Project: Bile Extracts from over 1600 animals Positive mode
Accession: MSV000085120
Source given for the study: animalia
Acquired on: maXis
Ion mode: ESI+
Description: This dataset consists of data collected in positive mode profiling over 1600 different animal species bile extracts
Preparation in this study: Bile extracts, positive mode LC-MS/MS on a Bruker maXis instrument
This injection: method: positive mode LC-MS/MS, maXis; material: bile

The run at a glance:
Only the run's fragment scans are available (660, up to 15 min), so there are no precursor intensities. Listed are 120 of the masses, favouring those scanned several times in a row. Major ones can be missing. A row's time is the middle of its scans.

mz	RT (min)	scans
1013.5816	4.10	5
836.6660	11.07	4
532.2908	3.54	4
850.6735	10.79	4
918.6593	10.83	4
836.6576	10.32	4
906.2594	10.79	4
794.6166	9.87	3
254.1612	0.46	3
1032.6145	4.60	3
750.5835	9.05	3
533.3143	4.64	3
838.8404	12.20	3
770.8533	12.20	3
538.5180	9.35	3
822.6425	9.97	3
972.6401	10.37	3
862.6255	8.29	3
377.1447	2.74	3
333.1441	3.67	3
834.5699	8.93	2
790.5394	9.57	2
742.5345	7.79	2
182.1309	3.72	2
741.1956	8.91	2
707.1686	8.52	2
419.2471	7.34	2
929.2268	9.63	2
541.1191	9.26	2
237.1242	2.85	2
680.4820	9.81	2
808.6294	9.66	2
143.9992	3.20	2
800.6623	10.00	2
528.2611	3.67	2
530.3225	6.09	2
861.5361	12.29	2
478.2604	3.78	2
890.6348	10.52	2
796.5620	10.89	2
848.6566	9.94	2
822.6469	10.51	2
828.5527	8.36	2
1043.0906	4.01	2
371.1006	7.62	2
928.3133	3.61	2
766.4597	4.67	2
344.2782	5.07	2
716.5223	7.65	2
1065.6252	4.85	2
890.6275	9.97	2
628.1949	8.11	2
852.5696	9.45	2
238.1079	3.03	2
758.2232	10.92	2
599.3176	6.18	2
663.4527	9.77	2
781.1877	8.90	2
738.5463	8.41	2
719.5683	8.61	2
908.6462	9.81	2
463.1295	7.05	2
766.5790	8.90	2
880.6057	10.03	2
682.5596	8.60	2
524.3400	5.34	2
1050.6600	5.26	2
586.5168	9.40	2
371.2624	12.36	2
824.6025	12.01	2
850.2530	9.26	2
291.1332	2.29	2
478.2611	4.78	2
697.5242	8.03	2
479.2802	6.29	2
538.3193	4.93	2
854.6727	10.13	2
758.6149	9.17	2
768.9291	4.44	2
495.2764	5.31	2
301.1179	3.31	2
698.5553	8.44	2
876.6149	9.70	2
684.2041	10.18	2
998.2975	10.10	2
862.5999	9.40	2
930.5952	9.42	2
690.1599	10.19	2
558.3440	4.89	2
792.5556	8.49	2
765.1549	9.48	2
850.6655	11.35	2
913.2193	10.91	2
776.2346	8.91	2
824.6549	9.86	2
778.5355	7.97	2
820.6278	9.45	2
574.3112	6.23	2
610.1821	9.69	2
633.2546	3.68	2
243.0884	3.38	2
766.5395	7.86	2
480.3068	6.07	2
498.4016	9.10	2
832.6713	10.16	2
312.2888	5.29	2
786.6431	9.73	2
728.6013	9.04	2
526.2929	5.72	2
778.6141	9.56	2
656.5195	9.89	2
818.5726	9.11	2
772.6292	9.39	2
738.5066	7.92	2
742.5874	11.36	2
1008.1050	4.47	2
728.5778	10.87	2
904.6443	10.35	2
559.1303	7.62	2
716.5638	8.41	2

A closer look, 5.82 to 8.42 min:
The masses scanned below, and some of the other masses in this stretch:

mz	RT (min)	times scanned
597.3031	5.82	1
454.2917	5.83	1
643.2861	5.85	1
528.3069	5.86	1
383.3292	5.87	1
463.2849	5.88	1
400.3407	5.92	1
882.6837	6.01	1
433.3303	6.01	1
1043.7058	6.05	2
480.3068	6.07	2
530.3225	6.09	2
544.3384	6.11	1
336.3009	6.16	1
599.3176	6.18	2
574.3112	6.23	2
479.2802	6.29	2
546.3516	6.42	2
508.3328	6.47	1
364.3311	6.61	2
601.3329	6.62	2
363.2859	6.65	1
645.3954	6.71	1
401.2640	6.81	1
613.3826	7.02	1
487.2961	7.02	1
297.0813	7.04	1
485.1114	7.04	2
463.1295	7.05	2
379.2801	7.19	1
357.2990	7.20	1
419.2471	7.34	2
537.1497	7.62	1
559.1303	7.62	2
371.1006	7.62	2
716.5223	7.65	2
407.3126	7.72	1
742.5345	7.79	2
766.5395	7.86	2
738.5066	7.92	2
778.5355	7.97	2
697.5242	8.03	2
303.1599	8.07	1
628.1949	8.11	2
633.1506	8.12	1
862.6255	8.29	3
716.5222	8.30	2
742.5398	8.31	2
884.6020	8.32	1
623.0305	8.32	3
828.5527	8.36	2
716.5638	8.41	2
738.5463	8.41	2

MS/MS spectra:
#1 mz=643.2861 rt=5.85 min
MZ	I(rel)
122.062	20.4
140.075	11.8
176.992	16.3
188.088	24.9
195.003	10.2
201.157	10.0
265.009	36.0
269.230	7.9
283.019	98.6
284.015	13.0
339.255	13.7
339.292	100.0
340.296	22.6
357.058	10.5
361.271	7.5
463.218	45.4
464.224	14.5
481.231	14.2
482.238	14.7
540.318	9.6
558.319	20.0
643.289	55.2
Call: Ion formula C29H49NaO12P+; adduct and structure open. This ion alone may not settle the call.

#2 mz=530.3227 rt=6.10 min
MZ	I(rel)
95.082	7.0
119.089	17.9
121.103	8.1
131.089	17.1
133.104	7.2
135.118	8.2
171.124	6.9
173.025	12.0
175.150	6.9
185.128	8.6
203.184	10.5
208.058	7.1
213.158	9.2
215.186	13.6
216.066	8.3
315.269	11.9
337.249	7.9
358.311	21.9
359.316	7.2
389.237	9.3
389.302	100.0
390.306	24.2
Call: [M+H]+ of LPE 22:4, C27H48NO7P (rule-based lipid annotation).
Peak formulas, by exact mass:
- 135.118 C10H15+
- 216.066 C12H10NO3+
- 315.269 C22H35O+
- 337.249 C17H38O4P+ loss of C10H11NO3
- 358.311 C24H40NO+ loss of C3H9O6P

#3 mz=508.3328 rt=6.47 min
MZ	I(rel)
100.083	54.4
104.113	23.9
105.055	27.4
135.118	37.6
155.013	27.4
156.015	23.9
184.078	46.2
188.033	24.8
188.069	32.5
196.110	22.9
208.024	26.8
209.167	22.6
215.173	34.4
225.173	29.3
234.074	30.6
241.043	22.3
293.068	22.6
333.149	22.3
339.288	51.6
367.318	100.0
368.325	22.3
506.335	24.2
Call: Neutral losses: C2H8NO4P to 367.318. By mass alone: 135.118 C10H15+, 105.055 C4H9O3+.

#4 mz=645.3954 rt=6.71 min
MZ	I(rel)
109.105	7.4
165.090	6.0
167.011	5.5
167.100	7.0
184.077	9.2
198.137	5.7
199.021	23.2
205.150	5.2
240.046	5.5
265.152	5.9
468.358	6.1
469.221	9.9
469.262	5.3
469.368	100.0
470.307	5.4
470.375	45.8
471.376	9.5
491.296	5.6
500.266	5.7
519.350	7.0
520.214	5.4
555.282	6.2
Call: C35H58NaO9+; most likely C35H58O9 as [M+Na]+. No structure assigned.
Peak formulas, by exact mass:
- 199.021 C6H8NaO6+

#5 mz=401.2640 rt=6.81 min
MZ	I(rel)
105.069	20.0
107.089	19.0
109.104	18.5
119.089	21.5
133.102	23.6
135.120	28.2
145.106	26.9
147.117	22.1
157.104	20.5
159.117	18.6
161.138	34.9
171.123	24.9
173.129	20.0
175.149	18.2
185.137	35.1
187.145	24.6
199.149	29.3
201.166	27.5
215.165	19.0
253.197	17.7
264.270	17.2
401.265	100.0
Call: Best ion formula, uncertain: C25H37O4+. A better scan would help confirm this. Some main peaks are unassigned, so the spectrum may be mixed.

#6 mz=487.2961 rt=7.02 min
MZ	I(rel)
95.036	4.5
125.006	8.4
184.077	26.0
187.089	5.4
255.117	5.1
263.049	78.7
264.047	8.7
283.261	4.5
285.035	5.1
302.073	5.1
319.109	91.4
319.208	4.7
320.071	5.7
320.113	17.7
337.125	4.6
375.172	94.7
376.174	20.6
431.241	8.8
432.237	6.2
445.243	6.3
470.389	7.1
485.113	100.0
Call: Best ion formula, uncertain: C29H44O4P+. A better scan would help confirm this.

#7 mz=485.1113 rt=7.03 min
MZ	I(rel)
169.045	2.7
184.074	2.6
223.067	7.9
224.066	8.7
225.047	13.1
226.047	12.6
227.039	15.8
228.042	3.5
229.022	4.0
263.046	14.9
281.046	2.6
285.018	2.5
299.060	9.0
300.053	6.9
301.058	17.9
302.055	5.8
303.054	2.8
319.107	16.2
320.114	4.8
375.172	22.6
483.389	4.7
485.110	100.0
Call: Ion formula C23H21F3N2NaO3S+; adduct and structure open. This ion alone may not settle the call.

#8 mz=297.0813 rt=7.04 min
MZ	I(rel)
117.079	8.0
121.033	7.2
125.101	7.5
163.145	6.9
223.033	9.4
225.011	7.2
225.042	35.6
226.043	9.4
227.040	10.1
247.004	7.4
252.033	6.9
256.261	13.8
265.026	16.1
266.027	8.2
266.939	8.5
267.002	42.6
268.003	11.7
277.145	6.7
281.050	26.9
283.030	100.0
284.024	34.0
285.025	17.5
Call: Likely siloxane background ion.

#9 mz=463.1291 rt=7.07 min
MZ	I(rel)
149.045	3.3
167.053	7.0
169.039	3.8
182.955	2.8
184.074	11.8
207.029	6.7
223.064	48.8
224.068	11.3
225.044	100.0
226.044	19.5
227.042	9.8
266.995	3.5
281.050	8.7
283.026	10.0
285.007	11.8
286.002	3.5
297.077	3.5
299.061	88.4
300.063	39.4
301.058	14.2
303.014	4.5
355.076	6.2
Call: Likely siloxane background ion.

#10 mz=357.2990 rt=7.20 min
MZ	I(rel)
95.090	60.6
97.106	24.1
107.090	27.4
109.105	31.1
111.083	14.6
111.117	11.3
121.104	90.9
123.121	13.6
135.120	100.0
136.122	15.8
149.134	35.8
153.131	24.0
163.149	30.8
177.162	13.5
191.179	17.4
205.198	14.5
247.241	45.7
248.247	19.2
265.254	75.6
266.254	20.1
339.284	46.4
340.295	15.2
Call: Best ion formula, uncertain: C21H41O4+. A better scan would help confirm this. Some main peaks are unassigned, so the spectrum may be mixed.

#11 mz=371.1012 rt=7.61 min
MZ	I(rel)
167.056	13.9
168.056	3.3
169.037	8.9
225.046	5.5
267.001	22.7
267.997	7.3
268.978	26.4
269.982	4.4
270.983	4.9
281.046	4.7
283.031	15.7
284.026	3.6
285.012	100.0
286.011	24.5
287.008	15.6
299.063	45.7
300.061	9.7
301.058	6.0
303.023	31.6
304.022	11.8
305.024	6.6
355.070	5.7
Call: Likely siloxane background ion.

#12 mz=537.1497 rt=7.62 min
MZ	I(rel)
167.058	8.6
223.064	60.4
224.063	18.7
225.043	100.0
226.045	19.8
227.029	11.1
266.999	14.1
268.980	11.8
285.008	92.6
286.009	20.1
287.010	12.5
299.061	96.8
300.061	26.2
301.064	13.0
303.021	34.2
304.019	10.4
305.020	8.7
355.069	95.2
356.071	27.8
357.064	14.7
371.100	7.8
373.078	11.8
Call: Likely siloxane background ion.

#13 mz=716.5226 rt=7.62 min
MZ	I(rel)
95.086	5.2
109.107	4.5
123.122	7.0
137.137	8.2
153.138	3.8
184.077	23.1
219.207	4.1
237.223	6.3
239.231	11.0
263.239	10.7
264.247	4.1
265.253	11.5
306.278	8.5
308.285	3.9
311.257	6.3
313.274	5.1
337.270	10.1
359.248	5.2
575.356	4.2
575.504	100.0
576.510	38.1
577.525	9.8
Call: Ion formula C39H75NO8P+; adduct and structure open. Class: Glycerophospholipids.
Peak formulas, by exact mass:
- 95.086 C7H11+
- 184.077 C12H10NO+
- 263.239 C18H31O+
- 265.253 C18H33O+
- 306.278 C20H36NO+
- 311.257 C19H35O3+
- 313.274 C19H37O3+
- 575.504 C37H67O4+ loss of C2H8NO4P

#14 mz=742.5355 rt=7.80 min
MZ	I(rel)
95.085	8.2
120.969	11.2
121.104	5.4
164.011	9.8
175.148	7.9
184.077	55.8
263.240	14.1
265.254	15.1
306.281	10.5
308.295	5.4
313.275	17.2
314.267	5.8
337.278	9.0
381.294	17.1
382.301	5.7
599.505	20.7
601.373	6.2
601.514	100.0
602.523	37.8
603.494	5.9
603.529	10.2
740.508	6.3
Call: Ion formula C41H77NO8P+; adduct and structure open. Class: Glycerophospholipids.
Peak formulas, by exact mass:
- 95.085 C7H11+
- 120.969 C2H2O4P+
- 164.011 C4H7NO4P+
- 175.148 C13H19+
- 265.254 C18H33O+
- 306.281 C20H36NO+
- 308.295 C20H38NO+
- 313.275 C19H37O3+
- 314.267 C18H36NO3+
- 599.505 C39H67O4+
- 602.523 C35H73NO4P+ loss of C6H4O4

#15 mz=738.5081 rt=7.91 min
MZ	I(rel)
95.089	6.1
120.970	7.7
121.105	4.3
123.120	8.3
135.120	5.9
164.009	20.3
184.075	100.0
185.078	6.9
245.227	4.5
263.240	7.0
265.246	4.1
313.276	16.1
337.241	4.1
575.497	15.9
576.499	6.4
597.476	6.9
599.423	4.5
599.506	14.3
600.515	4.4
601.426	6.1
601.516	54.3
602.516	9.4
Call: Best ion formula, uncertain: C41H73NO8P+. Class: Glycerophospholipids.
Peak formulas, by exact mass:
- 184.075 C12H10NO+
- 245.227 C18H29+
- 599.506 C39H67O4+ loss of C2H6NO4P
- 601.516 C39H69O4+ loss of C2H4NO4P
- 602.516 C38H68NO4+ loss of C3H5O4P

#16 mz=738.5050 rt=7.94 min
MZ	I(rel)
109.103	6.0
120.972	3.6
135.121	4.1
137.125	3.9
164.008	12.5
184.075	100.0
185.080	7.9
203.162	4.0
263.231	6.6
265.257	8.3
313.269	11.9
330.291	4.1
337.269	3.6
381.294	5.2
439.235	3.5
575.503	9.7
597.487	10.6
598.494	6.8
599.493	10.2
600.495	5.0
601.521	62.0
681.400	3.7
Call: Ion formula C41H73NO8P+; adduct and structure open.
Peak formulas, by exact mass:
- 184.075 C12H10NO+
- 575.503 C37H67O4+ loss of C4H6NO4P
- 597.487 C39H65O4+ loss of C2H8NO4P
- 598.494 C35H69NO4P+ loss of C6H4O4
- 601.521 C39H69O4+ loss of C2H4NO4P

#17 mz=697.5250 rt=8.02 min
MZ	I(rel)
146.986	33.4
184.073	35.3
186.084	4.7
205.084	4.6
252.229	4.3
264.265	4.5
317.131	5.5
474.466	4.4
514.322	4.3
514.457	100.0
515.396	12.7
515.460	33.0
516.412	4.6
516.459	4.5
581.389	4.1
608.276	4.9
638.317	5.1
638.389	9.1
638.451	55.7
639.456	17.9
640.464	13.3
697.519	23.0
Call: C37H75N2NaO6P+; most likely C37H75N2O6P as [M+Na]+. No structure assigned.
Peak formulas, by exact mass:
- 252.229 C14H31NNaO+
- 264.265 C16H35NNa+
- 516.412 C27H60NNaO4P+ loss of C10H15NO2
- 638.451 C34H66NNaO6P+ loss of C3H9N
- 640.464 C34H68NNaO6P+ loss of C3H7N
- 697.519 precursor

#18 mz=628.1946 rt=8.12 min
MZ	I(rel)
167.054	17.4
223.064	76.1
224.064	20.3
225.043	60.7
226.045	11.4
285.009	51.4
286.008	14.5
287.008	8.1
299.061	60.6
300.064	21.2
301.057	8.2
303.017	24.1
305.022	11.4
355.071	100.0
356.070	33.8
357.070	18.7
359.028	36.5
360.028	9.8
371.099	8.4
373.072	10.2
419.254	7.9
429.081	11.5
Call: Likely siloxane background ion.

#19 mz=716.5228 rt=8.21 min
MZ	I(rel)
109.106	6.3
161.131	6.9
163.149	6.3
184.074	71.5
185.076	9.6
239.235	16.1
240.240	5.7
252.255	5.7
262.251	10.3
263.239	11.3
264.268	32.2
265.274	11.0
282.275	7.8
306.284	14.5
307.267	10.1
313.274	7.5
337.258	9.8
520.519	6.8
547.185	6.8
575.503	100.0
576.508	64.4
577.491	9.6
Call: Ion formula C39H75NO8P+; adduct and structure open. Class: Glycerophospholipids.
Peak formulas, by exact mass:
- 161.131 C12H17+
- 163.149 C12H19+
- 184.074 C5H15NO4P+
- 239.235 C16H31O+
- 262.251 C18H32N+
- 264.268 C18H34N+
- 313.274 C19H37O3+
- 575.503 C37H67O4+ loss of C2H8NO4P
- 576.508 C33H71NO4P+ loss of C6H4O4

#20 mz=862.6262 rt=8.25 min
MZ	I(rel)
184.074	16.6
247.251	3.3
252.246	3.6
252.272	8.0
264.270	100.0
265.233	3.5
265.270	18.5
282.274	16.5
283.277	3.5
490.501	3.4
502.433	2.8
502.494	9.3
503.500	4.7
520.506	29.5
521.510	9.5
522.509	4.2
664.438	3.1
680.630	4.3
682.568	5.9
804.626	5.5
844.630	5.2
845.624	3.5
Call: Level 3: C46H87NO13 | [M+H]+ | Hex2Cer 18:1;O2/16:0 or isomer. Belongs to dihexosylceramide.
Peak formulas, by exact mass:
- 264.270 C18H34N+
- 490.501 C33H64NO+

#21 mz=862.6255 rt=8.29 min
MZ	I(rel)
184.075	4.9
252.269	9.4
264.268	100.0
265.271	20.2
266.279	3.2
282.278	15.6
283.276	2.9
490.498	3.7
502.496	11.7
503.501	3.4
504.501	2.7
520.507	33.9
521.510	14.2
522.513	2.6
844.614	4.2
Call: C46H87NO13, seen as [M+H]+: Hex2Cer 18:1;O2/16:0. Compound class: dihexosylceramide.
Peak formulas, by exact mass:
- 252.269 C17H34N+
- 264.268 C18H34N+
- 282.278 C18H36NO+
- 490.498 C33H64NO+
- 502.496 C34H64NO+
- 520.507 C34H66NO2+
- 844.614 C46H86NO12+ loss of H2O

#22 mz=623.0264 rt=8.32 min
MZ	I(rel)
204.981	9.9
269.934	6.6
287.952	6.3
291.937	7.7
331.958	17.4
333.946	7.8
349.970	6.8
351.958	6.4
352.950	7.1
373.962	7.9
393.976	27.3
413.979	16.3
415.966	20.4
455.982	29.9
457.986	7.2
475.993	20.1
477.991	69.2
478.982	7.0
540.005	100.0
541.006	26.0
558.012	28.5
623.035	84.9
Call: Likely inorganic or metal-containing ion. A better scan would help confirm this.

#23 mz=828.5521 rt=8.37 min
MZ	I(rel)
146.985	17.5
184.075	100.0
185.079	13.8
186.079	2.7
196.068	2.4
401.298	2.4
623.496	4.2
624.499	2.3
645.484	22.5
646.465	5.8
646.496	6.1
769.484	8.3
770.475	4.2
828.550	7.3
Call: Best ion formula, uncertain: C46H80NNaO8P+. Class: Glycerophospholipids.
Peak formulas, by exact mass:
- 146.985 C4H4O4P+
- 184.075 C12H10NO+
- 770.475 C42H70NNaO8P+ loss of C4H10
- 828.550 precursor

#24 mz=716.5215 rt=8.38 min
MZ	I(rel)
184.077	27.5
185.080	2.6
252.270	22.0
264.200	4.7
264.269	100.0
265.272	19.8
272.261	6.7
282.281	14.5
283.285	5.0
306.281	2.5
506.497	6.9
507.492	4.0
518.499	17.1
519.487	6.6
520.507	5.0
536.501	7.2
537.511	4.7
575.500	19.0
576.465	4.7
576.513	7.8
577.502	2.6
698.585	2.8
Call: Best ion formula, uncertain: C39H75NO8P+. Class: Glycerophospholipids. A better scan would help confirm this.
Peak formulas, by exact mass:
- 252.270 C17H34N+
- 264.269 C18H34N+
- 507.492 C37H63+
- 519.487 C31H68O3P+ loss of C8H7NO5
- 520.507 C34H66NO2+ loss of C5H9O6P
- 536.501 C34H66NO3+ loss of C5H9O5P
- 575.500 C37H67O4+ loss of C2H8NO4P
- 576.465 C35H62NO5+
- 576.513 C33H71NO4P+ loss of C6H4O4

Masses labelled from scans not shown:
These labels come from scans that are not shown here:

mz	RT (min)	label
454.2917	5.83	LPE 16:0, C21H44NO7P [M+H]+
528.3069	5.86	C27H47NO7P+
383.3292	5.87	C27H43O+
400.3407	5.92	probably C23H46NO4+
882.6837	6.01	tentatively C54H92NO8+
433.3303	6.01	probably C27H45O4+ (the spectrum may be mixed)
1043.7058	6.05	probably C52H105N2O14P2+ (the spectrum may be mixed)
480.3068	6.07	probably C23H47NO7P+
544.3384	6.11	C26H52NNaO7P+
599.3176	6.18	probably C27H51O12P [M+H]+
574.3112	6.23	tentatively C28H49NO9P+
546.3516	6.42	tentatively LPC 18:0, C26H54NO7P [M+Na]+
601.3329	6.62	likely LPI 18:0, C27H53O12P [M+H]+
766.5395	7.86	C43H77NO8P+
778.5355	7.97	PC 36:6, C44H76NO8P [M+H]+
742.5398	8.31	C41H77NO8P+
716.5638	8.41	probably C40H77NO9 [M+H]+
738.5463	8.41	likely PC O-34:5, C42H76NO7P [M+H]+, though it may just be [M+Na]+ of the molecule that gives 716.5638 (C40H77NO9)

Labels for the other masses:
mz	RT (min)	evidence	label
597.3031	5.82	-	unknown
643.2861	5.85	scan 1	probably C29H49NaO12P+
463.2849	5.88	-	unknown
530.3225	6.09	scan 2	LPE 22:4, C27H48NO7P [M+H]+
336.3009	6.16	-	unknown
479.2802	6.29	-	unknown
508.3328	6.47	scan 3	unknown
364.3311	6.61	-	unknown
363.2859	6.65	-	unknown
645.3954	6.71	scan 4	probably C35H58O9 [M+Na]+
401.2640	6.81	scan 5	tentatively C25H37O4+ (the spectrum may be mixed)
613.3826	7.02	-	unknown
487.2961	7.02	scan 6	tentatively C29H44O4P+
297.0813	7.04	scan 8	probably a siloxane background ion
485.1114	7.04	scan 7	probably C23H21F3N2NaO3S+
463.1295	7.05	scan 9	probably a siloxane background ion
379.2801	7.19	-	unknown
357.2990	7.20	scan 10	tentatively C21H41O4+ (the spectrum may be mixed)
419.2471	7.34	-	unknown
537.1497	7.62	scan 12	probably a siloxane background ion
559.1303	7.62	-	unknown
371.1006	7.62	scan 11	probably a siloxane background ion
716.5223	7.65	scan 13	C39H75NO8P+
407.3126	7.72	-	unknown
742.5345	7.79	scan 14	C41H77NO8P+
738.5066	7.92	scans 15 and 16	tentatively C41H73NO8P+
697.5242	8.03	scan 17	probably C37H75N2O6P [M+Na]+
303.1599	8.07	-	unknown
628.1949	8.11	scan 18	probably a siloxane background ion
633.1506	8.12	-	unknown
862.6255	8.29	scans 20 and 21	putatively Hex2Cer 18:1;O2/16:0, C46H87NO13 [M+H]+
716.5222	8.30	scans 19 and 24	C39H75NO8P+
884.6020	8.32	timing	probably [M+Na]+ of the molecule that gives 862.6255 (putatively Hex2Cer 18:1;O2/16:0)
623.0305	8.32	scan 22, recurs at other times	probably an inorganic or metal-containing ion (perhaps background, or a peak's tail)
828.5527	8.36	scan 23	tentatively C46H80NNaO8P+

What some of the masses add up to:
- At 8.29 min, 2 masses probably come from one molecule, putatively Hex2Cer 18:1;O2/16:0 (C46H87NO13): 862.6255 [M+H]+ and 884.6020 [M+Na]+.